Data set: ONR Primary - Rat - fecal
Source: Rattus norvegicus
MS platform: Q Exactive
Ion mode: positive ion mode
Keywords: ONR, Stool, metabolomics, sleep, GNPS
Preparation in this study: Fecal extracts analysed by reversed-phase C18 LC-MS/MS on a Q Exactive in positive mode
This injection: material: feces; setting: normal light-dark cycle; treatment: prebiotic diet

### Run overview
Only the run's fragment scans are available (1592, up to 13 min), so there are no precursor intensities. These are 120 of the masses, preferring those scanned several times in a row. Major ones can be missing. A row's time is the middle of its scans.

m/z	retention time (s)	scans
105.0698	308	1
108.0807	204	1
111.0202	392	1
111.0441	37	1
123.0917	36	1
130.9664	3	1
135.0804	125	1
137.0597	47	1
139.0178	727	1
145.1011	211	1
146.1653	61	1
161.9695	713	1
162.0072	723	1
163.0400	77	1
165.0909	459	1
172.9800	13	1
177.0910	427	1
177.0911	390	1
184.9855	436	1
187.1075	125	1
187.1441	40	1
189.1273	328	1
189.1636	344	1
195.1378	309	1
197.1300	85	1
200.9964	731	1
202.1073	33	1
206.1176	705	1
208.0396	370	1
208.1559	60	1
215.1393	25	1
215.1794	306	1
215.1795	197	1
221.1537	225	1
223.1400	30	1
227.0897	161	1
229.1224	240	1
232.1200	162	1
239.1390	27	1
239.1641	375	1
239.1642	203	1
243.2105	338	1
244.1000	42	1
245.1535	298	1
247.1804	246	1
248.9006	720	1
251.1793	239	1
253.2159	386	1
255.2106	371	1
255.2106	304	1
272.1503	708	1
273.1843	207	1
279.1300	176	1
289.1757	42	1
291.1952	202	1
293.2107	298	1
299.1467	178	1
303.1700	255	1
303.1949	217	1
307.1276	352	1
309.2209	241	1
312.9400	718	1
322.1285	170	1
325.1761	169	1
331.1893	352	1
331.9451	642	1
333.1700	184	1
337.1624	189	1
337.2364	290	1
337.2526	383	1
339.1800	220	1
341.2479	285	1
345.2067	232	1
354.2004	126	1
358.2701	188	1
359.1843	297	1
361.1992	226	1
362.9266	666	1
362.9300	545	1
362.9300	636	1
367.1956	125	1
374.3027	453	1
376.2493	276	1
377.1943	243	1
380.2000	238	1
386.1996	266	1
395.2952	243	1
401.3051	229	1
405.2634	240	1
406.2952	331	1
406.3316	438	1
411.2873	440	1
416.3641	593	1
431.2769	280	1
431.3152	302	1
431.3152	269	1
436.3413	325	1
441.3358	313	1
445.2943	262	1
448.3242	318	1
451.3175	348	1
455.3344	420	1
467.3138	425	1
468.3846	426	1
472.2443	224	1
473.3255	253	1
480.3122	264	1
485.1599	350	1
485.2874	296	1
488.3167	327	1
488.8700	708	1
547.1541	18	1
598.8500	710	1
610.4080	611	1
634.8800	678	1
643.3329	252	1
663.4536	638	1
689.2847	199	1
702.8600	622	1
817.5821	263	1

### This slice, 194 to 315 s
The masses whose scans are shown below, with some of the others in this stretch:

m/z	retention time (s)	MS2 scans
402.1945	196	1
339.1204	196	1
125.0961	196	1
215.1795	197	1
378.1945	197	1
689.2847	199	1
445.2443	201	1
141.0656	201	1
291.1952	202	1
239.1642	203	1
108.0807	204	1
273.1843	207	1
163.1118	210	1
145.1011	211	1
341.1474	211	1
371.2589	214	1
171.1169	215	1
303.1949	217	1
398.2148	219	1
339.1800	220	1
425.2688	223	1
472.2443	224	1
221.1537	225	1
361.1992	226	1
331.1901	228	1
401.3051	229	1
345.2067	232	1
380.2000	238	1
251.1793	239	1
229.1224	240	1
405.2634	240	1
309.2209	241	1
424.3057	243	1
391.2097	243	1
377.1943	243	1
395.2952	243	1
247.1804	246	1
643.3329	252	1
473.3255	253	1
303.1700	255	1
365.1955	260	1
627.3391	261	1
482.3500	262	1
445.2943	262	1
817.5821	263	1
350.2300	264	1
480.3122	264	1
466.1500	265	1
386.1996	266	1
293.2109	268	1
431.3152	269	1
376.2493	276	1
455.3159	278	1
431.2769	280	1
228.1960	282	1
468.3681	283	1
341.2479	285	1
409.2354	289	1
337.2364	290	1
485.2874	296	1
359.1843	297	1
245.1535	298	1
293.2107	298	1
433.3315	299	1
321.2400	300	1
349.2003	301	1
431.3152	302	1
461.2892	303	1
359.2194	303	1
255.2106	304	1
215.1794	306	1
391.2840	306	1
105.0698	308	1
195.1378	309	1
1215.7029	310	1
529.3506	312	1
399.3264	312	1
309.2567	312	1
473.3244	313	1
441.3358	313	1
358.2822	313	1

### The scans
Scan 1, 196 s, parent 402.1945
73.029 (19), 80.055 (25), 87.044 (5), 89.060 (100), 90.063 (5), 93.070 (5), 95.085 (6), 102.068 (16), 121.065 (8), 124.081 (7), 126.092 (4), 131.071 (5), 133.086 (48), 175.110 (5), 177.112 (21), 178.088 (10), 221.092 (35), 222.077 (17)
Fragments with one fitting formula: 121.065 C8H9O+, 95.085 C7H11+, 89.060 C4H9O2+, 87.044 C4H7O2+, 73.029 C3H5O2+.

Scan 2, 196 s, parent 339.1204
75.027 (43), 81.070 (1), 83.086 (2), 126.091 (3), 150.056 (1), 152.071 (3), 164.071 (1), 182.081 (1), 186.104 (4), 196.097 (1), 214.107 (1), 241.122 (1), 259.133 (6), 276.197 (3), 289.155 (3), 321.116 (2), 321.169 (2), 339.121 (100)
Ion formula C18H20NaO5+; adduct and structure open. Another ion of the same compound would help confirm this.

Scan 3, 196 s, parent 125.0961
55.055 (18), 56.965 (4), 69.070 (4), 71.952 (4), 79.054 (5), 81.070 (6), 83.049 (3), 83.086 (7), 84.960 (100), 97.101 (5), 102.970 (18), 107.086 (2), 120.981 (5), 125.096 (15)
Ion C8H13O+, likely [M+H]+ of C8H12O; structure open. Some main peaks are unassigned, so the spectrum may be mixed.

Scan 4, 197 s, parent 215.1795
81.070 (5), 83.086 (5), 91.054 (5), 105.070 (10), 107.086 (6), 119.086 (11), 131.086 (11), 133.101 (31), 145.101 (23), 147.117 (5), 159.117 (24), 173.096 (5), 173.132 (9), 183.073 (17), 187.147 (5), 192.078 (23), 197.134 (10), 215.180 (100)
Losses from the precursor: C2H4 to 187.147, C3H6 to 173.132, C4H8 to 159.117, C5H8 to 147.117. Fragments with one fitting formula: 173.132 C13H17+, 159.117 C12H15+, 147.117 C11H15+, 145.101 C11H13+, 133.101 C10H13+, 131.086 C10H11+, 119.086 C9H11+, 107.086 C8H11+, 105.070 C8H9+, 91.054 C7H7+, 83.086 C6H11+, 81.070 C6H9+.

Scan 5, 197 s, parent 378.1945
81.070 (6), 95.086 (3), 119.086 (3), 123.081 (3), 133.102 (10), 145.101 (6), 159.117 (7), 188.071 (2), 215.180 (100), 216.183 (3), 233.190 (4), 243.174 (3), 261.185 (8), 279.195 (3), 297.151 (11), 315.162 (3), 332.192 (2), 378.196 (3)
Fragments with one fitting formula: 159.117 C12H15+, 145.101 C11H13+, 133.102 C10H13+, 81.070 C6H9+. Tentative formulas, best first: C20H29ClN3O2+ 0.42.

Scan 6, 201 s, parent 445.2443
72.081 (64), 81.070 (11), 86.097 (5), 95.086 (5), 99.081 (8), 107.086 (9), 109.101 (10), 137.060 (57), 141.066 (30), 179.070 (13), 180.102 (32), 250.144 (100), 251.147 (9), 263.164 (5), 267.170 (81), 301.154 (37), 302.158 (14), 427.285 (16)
Fragments with one fitting formula: 141.066 C6H9N2O2+, 109.101 C8H13+, 107.086 C8H11+, 99.081 C6H11O+, 95.086 C7H11+, 86.097 C5H12N+, 81.070 C6H9+, 72.081 C4H10N+. Tentative formulas, best first: C23H33N4O5+ 0.09.

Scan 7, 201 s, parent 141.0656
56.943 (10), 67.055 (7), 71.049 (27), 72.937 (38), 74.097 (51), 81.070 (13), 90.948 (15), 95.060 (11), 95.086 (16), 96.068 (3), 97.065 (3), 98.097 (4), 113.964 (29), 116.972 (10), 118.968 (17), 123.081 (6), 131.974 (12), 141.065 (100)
Ion formula probably C6H9N2O2+.

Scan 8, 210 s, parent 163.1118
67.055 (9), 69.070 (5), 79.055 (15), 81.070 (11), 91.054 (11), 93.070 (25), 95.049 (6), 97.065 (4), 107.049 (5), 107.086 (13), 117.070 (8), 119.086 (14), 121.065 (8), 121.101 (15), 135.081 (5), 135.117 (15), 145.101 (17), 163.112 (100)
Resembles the [M+H-2H2O]+ spectrum of Dihydrojasmonic Acid (CCCCCC1C(=O)CCC1CC(=O)O, m/z 177.1274); the precursor differs by -CH2. That gives C11H15O+. Treat the relationship as a lead only.
Peaks: 163.112 C11H15O+ precursor | 145.101 C11H13+ (H2O lost) | 135.117 C10H15+ (CO lost) | 135.081 C9H11O+ (C2H4 lost) | 121.101 C9H13+ (C2H2O lost) | 121.065 C8H9O+ (C3H6 lost) | 119.086 C9H11+ (C2H4O lost) | 117.070 C9H9+ (C2H6O lost) | 107.086 C8H11+ (C3H4O lost) | 107.049 C7H7O+ (C4H8 lost) | 97.065 C6H9O+ (C5H6 lost) | 95.049 C6H7O+ (C5H8 lost) | 93.070 C7H9+ (C4H6O lost) | 91.054 C7H7+ (C4H8O lost) | 81.070 C6H9+ (C5H6O lost) | 79.055 C6H7+ (C5H8O lost) | 69.070 C5H9+ (C6H6O lost) | 67.055 C5H7+ (C6H8O lost)

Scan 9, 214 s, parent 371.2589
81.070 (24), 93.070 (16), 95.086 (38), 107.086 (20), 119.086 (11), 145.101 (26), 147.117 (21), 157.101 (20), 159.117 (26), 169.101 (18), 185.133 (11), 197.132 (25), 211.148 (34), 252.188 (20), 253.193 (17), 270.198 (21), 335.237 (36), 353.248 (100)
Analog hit: Deoxycholic acid | CC(CCC(=O)O)C1CCC2C3CCC4CC(O)CCC4(C)C3CC(O)C12C | [M+H-H2O]+ | delta -4.0313 | -H4. Ion formula C24H35O3+. Treat the relationship as a lead only.
Peaks: 353.248 C24H33O2+ (H2O lost) | 335.237 C24H31O+ (2 H2O lost) | 211.148 C16H19+ | 197.132 C15H17+ | 185.133 C14H17+ | 169.101 C13H13+ | 159.117 C12H15+ | 157.101 C12H13+ | 147.117 C11H15+ | 145.101 C11H13+ | 119.086 C9H11+ | 107.086 C8H11+ | 95.086 C7H11+ | 93.070 C7H9+ | 81.070 C6H9+

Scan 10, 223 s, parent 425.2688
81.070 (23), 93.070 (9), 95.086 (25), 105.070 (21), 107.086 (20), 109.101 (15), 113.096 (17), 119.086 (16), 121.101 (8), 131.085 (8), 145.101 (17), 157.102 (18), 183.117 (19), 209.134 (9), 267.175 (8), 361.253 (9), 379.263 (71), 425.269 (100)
Ion formula C27H37O4+; adduct and structure open. Confidence 0.99.
Peaks: 425.269 C27H37O4+ precursor | 379.263 C26H35O2+ (CH2O2 lost) | 361.253 C26H33O+ (CH2O2 + H2O lost) | 267.175 C19H23O+ | 209.134 C16H17+ | 183.117 C14H15+ | 157.102 C12H13+ | 145.101 C11H13+ | 131.085 C10H11+ | 121.101 C9H13+ | 119.086 C9H11+ | 113.096 C7H13O+ | 109.101 C8H13+ | 107.086 C8H11+ | 105.070 C8H9+ | 95.086 C7H11+ | 93.070 C7H9+ | 81.070 C6H9+

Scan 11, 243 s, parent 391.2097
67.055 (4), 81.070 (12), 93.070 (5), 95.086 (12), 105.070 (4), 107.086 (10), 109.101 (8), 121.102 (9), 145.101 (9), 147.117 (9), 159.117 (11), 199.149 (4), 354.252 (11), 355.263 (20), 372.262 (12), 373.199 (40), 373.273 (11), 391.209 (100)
Ion C20H32NaO6+, likely [M+Na]+ of C20H32O6; structure open. Confidence 0.92.
Peaks: 391.209 C20H32NaO6+ precursor | 373.199 C20H30NaO5+ (H2O lost) | 199.149 C15H19+ | 159.117 C12H15+ | 147.117 C11H15+ | 145.101 C11H13+ | 121.102 C9H13+ | 109.101 C8H13+ | 107.086 C8H11+ | 105.070 C8H9+ | 95.086 C7H11+ | 93.070 C7H9+ | 81.070 C6H9+ | 67.055 C5H7+

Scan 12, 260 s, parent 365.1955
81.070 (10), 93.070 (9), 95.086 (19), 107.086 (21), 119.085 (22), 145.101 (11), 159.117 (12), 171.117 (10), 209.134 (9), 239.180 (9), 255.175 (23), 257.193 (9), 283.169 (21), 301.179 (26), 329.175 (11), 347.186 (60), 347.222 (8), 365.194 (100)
Ion C20H29O6+, likely [M+H]+ of C20H28O6; structure open. Confidence 0.92.
Candidates for C20H28O6 [M+H]+, with the chance of each: C=C1CC23CC1(O)CCC2C1(C)CC(O)CC(C)(C(=O)O)C1C3C(=O)O, p=0.06 | Gibberellin A100, C=C1C(O)C23CC1(O)CCC2C1(C)CCCC(C)(C(=O)O)C1C3C(=O)O, p=0.04 | something else, p=0.90
Peaks: 365.194 C20H29O6+ precursor | 347.186 C20H27O5+ (H2O lost) | 329.175 C20H25O4+ (2 H2O lost) | 301.179 C19H25O3+ (CH2O2 + H2O lost) | 283.169 C19H23O2+ | 255.175 C18H23O+ | 239.180 C18H23+ | 171.117 C13H15+ | 159.117 C12H15+ | 145.101 C11H13+ | 119.085 C9H11+ | 107.086 C8H11+ | 95.086 C7H11+ | 93.070 C7H9+ | 81.070 C6H9+

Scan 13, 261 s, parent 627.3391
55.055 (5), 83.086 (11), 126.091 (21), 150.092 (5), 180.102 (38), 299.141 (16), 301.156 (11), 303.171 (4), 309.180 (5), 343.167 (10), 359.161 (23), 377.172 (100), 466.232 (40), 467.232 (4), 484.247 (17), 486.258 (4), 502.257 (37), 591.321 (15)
Ion C33H47N4O8+, likely [M+H]+ of C33H46N4O8; structure open. Confidence 0.92. Likely class: Tetrapyrroles and derivatives.
Peaks: 591.321 C33H43N4O6+ (2 H2O lost) | 484.247 C31H34NO4+ | 466.232 C26H32N3O5+ | 377.172 C19H25N2O6+ | 359.161 C19H23N2O5+ | 343.167 C19H23N2O4+ | 309.180 C16H25N2O4+ | 301.156 C17H21N2O3+ | 299.141 C17H19N2O3+ | 180.102 C10H14NO2+ | 150.092 C9H12NO+ | 126.091 C7H12NO+ | 83.086 C6H11+ | 55.055 C4H7+

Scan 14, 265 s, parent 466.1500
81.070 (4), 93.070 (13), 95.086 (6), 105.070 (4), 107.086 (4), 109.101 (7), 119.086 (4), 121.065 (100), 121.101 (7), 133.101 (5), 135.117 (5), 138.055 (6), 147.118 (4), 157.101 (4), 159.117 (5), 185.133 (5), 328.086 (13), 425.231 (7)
Tentative formulas, best first: C25H24NO8+ 0.66. If C25H24NO8+: peaks explained: 185.133 C14H17+, 159.117 C12H15+, 157.101 C12H13+, 147.118 C11H15+, 138.055 C7H8NO2+, 135.117 C10H15+, 133.101 C10H13+, 121.101 C9H13+, 121.065 C8H9O+, 119.086 C9H11+, 109.101 C8H13+, 107.086 C8H11+, 105.070 C8H9+, 95.086 C7H11+, 93.070 C7H9+.

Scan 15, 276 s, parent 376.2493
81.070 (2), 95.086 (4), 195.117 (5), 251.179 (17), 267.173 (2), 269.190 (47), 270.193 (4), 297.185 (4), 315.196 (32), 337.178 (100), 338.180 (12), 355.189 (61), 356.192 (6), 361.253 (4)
Ion formula probably C22H34NO4+. This scan alone may not settle the call. Some main peaks are unassigned, so the spectrum may be mixed.

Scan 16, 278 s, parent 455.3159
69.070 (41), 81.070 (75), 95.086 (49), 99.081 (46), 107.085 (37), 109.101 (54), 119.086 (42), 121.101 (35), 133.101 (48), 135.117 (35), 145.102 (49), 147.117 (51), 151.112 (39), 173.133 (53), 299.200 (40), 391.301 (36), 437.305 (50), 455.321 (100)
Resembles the [M+H-H2O]+ spectrum of enoxolone (CC1(C(=O)O)CCC2(C)CCC3(C)C(=CC(=O)C4C5(C)CCC(O)C(C)(C)C5CCC43C)C2C1, m/z 453.3363); the precursor differs by +O -CH2. That gives C29H43O4+. The link is tentative.
Peaks: 455.321 C29H43O4+ precursor | 437.305 C29H41O3+ (H2O lost) | 173.133 C13H17+ | 151.112 C10H15O+ | 147.117 C11H15+ | 145.102 C11H13+ | 135.117 C10H15+ | 133.101 C10H13+ | 121.101 C9H13+ | 119.086 C9H11+ | 109.101 C8H13+ | 107.085 C8H11+ | 95.086 C7H11+ | 81.070 C6H9+ | 69.070 C5H9+

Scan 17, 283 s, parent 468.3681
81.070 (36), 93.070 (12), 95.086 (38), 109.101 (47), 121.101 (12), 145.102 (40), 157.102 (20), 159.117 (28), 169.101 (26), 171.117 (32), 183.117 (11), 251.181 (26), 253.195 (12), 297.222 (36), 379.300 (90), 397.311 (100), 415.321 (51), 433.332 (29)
Ion C27H50NO5+, likely [M+NH4]+ of C27H46O5; structure open. Confidence 0.92. Likely class: Steroids and steroid derivatives.
Peaks: 433.332 C27H45O4+ (H2O + NH3 lost) | 415.321 C27H43O3+ (2 H2O + NH3 lost) | 397.311 C27H41O2+ | 379.300 C27H39O+ | 253.195 C19H25+ | 251.181 C19H23+ | 183.117 C14H15+ | 171.117 C13H15+ | 169.101 C13H13+ | 159.117 C12H15+ | 157.102 C12H13+ | 145.102 C11H13+ | 121.101 C9H13+ | 109.101 C8H13+ | 95.086 C7H11+ | 93.070 C7H9+ | 81.070 C6H9+

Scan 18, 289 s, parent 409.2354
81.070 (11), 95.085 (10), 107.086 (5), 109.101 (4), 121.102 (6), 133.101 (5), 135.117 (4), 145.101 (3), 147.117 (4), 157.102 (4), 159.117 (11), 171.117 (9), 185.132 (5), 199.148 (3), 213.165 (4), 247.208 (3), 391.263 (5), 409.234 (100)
Ion formula C24H34NaO4+; adduct and structure open. Another ion of the same compound would help confirm this. Confidence 0.94.
Peaks: 409.234 C24H34NaO4+ precursor | 213.165 C16H21+ | 199.148 C15H19+ | 185.132 C14H17+ | 171.117 C13H15+ | 159.117 C12H15+ | 157.102 C12H13+ | 147.117 C11H15+ | 145.101 C11H13+ | 135.117 C10H15+ | 133.101 C10H13+ | 121.102 C9H13+ | 109.101 C8H13+ | 107.086 C8H11+ | 95.085 C7H11+ | 81.070 C6H9+

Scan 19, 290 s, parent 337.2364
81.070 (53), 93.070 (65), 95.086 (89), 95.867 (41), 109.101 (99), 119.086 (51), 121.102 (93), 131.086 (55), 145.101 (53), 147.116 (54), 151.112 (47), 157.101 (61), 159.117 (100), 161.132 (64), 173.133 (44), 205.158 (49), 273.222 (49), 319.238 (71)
Ion formula C20H33O4+; adduct and structure open. Confidence 0.98.
Peaks: 273.222 C19H29O+ (CH2O2 + H2O lost) | 205.158 C14H21O+ | 173.133 C13H17+ | 161.132 C12H17+ | 159.117 C12H15+ | 157.101 C12H13+ | 151.112 C10H15O+ | 147.116 C11H15+ | 145.101 C11H13+ | 131.086 C10H11+ | 121.102 C9H13+ | 119.086 C9H11+ | 109.101 C8H13+ | 95.086 C7H11+ | 93.070 C7H9+ | 81.070 C6H9+

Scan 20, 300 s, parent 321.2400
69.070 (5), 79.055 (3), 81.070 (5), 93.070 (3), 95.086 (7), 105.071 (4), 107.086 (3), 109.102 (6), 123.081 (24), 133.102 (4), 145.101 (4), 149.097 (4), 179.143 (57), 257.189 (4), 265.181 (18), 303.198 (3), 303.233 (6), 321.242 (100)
Fragments with one fitting formula: 109.102 C8H13+, 107.086 C8H11+, 105.071 C8H9+, 95.086 C7H11+, 93.070 C7H9+, 81.070 C6H9+, 79.055 C6H7+, 69.070 C5H9+.

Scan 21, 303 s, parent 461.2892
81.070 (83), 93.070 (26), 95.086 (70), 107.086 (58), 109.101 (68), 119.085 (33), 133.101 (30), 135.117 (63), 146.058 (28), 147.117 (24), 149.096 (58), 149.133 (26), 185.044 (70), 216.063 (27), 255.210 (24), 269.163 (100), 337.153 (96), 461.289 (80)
Ion formula probably C27H41O6+. Confidence 0.53.
Peaks: 461.289 C27H41O6+ precursor | 255.210 C19H27+ | 216.063 C9H12O6+• | 185.044 C8H9O5+ | 149.133 C11H17+ | 149.096 C10H13O+ | 147.117 C11H15+ | 135.117 C10H15+ | 133.101 C10H13+ | 119.085 C9H11+ | 109.101 C8H13+ | 107.086 C8H11+ | 95.086 C7H11+ | 93.070 C7H9+ | 81.070 C6H9+

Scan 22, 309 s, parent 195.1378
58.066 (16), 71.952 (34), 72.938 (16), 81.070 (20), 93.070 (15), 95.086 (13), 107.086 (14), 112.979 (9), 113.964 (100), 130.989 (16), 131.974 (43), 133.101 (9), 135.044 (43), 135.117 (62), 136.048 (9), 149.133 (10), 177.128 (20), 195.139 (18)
Ion formula C12H19O2+; adduct and structure open. This scan alone may not settle the call.

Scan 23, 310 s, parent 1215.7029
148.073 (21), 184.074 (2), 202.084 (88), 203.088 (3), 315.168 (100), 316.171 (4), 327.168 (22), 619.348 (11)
Ion formula probably C66H96N8NaO12+. Confidence 0.88. Likely class: Tetrapyrroles and derivatives.
Peaks: 148.073 C7H11NNaO+

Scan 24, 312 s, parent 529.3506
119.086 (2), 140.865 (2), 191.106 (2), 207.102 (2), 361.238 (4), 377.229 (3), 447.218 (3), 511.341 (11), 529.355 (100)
Losses from the precursor: H2O to 511.341. Fragments with one fitting formula: 119.086 C9H11+.

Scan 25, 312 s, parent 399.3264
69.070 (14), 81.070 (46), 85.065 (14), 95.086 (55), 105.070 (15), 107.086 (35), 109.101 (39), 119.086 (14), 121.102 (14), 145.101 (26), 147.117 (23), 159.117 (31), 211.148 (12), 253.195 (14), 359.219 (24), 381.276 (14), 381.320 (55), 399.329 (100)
Fragments with one fitting formula: 159.117 C12H15+, 147.117 C11H15+, 145.101 C11H13+, 121.102 C9H13+, 119.086 C9H11+, 109.101 C8H13+, 107.086 C8H11+, 105.070 C8H9+, 95.086 C7H11+, 85.065 C5H9O+, 81.070 C6H9+, 69.070 C5H9+.

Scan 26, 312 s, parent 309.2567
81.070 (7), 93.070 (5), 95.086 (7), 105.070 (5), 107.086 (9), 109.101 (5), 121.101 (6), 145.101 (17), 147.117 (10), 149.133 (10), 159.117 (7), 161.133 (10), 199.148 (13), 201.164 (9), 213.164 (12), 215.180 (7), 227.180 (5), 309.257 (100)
Ion formula probably C23H33+. This scan alone may not settle the call. Confidence 0.75.
Peaks: 309.257 C23H33+ precursor | 227.180 C17H23+ (C6H10 lost) | 215.180 C16H23+ (C7H10 lost) | 213.164 C16H21+ (C7H12 lost) | 201.164 C15H21+ | 199.148 C15H19+ | 161.133 C12H17+ | 159.117 C12H15+ | 149.133 C11H17+ | 147.117 C11H15+ | 145.101 C11H13+ | 121.101 C9H13+ | 109.101 C8H13+ | 107.086 C8H11+ | 105.070 C8H9+ | 95.086 C7H11+ | 93.070 C7H9+ | 81.070 C6H9+

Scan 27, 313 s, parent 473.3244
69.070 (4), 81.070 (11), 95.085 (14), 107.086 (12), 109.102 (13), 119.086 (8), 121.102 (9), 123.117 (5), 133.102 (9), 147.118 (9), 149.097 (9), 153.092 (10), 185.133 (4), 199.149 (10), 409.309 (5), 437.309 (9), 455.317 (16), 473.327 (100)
Ion formula C29H45O5+; adduct and structure open. Confidence 0.92.
Peaks: 473.327 C29H45O5+ precursor | 455.317 C29H43O4+ (H2O lost) | 409.309 C28H41O2+ (CH2O2 + H2O lost) | 199.149 C15H19+ | 185.133 C14H17+ | 153.092 C9H13O2+ | 149.097 C10H13O+ | 147.118 C11H15+ | 133.102 C10H13+ | 123.117 C9H15+ | 121.102 C9H13+ | 119.086 C9H11+ | 109.102 C8H13+ | 107.086 C8H11+ | 95.085 C7H11+ | 81.070 C6H9+ | 69.070 C5H9+

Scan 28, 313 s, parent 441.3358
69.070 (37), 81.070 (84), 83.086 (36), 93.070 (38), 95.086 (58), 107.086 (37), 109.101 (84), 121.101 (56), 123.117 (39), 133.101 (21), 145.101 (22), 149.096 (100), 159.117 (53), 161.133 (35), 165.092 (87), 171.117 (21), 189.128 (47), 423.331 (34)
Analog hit: Trametenolic acid | CC(C)=CCCC(C(=O)O)C1CCC2(C)C3=C(CCC12C)C1(C)CCC(O)C(C)(C)C1CC3 | [M+H-H2O]+ | delta +1.9793 | +O -CH2. That gives C29H45O3+. The link is tentative.
Peaks: 189.128 C13H17O+ | 161.133 C12H17+ | 159.117 C12H15+ | 149.096 C10H13O+ | 145.101 C11H13+ | 133.101 C10H13+ | 123.117 C9H15+ | 121.101 C9H13+ | 109.101 C8H13+ | 107.086 C8H11+ | 95.086 C7H11+ | 93.070 C7H9+ | 83.086 C6H11+ | 81.070 C6H9+ | 69.070 C5H9+

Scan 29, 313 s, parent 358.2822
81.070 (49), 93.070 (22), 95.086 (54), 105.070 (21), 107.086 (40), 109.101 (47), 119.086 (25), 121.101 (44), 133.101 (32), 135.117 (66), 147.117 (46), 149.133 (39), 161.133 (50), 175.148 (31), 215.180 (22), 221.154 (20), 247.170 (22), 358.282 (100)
Fragments with one fitting formula: 161.133 C12H17+, 149.133 C11H17+, 147.117 C11H15+, 135.117 C10H15+, 133.101 C10H13+, 121.101 C9H13+, 119.086 C9H11+, 109.101 C8H13+, 107.086 C8H11+, 105.070 C8H9+, 95.086 C7H11+, 93.070 C7H9+, 81.070 C6H9+.

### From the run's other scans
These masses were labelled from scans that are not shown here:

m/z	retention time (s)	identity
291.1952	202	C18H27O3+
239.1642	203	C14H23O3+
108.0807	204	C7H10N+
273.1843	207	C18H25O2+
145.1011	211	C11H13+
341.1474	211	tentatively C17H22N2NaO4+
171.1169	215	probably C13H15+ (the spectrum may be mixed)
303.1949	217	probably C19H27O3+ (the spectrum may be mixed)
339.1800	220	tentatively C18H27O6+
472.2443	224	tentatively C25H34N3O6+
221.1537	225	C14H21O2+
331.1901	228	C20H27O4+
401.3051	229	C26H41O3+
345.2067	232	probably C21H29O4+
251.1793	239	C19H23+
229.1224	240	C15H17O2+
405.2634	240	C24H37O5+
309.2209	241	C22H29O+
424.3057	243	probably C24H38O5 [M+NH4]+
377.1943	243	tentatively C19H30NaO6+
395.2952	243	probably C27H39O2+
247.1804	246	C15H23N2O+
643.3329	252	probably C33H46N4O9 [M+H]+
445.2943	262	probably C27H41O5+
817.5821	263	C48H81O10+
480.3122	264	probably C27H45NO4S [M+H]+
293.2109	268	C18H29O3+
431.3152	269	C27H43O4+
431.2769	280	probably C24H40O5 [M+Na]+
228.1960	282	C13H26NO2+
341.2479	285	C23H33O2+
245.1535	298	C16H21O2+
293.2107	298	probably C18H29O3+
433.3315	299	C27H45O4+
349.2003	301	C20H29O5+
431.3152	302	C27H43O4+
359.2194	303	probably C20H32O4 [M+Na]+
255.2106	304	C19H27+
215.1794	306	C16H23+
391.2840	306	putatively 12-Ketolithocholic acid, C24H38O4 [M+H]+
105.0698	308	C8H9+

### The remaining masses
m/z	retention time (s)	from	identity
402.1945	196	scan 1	no label
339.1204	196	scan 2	probably C18H20NaO5+
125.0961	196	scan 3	probably C8H12O [M+H]+ (the spectrum may be mixed)
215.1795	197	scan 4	no label
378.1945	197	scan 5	no label
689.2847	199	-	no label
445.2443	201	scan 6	no label
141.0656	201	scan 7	tentatively C6H9N2O2+
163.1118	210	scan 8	C11H15O+
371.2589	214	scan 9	C24H35O3+
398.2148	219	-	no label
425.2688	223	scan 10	C27H37O4+
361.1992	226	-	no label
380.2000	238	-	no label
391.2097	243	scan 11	probably C20H32O6 [M+Na]+
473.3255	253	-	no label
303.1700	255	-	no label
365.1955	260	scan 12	probably C20H28O6 [M+H]+
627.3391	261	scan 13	probably C33H46N4O8 [M+H]+
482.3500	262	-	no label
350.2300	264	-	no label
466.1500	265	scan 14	no label
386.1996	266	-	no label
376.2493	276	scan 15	tentatively C22H34NO4+ (the spectrum may be mixed)
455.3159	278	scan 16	C29H43O4+
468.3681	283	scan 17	probably C27H46O5 [M+NH4]+
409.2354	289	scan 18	probably C24H34NaO4+
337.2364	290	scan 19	C20H33O4+
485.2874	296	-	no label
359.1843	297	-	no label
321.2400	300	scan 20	no label
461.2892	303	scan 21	tentatively C27H41O6+
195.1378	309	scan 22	probably C12H19O2+
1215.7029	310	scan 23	tentatively C66H96N8NaO12+
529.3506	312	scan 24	no label
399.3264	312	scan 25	no label
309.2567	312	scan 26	tentatively C23H33+
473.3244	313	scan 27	C29H45O5+
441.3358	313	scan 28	C29H45O3+
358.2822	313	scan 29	no label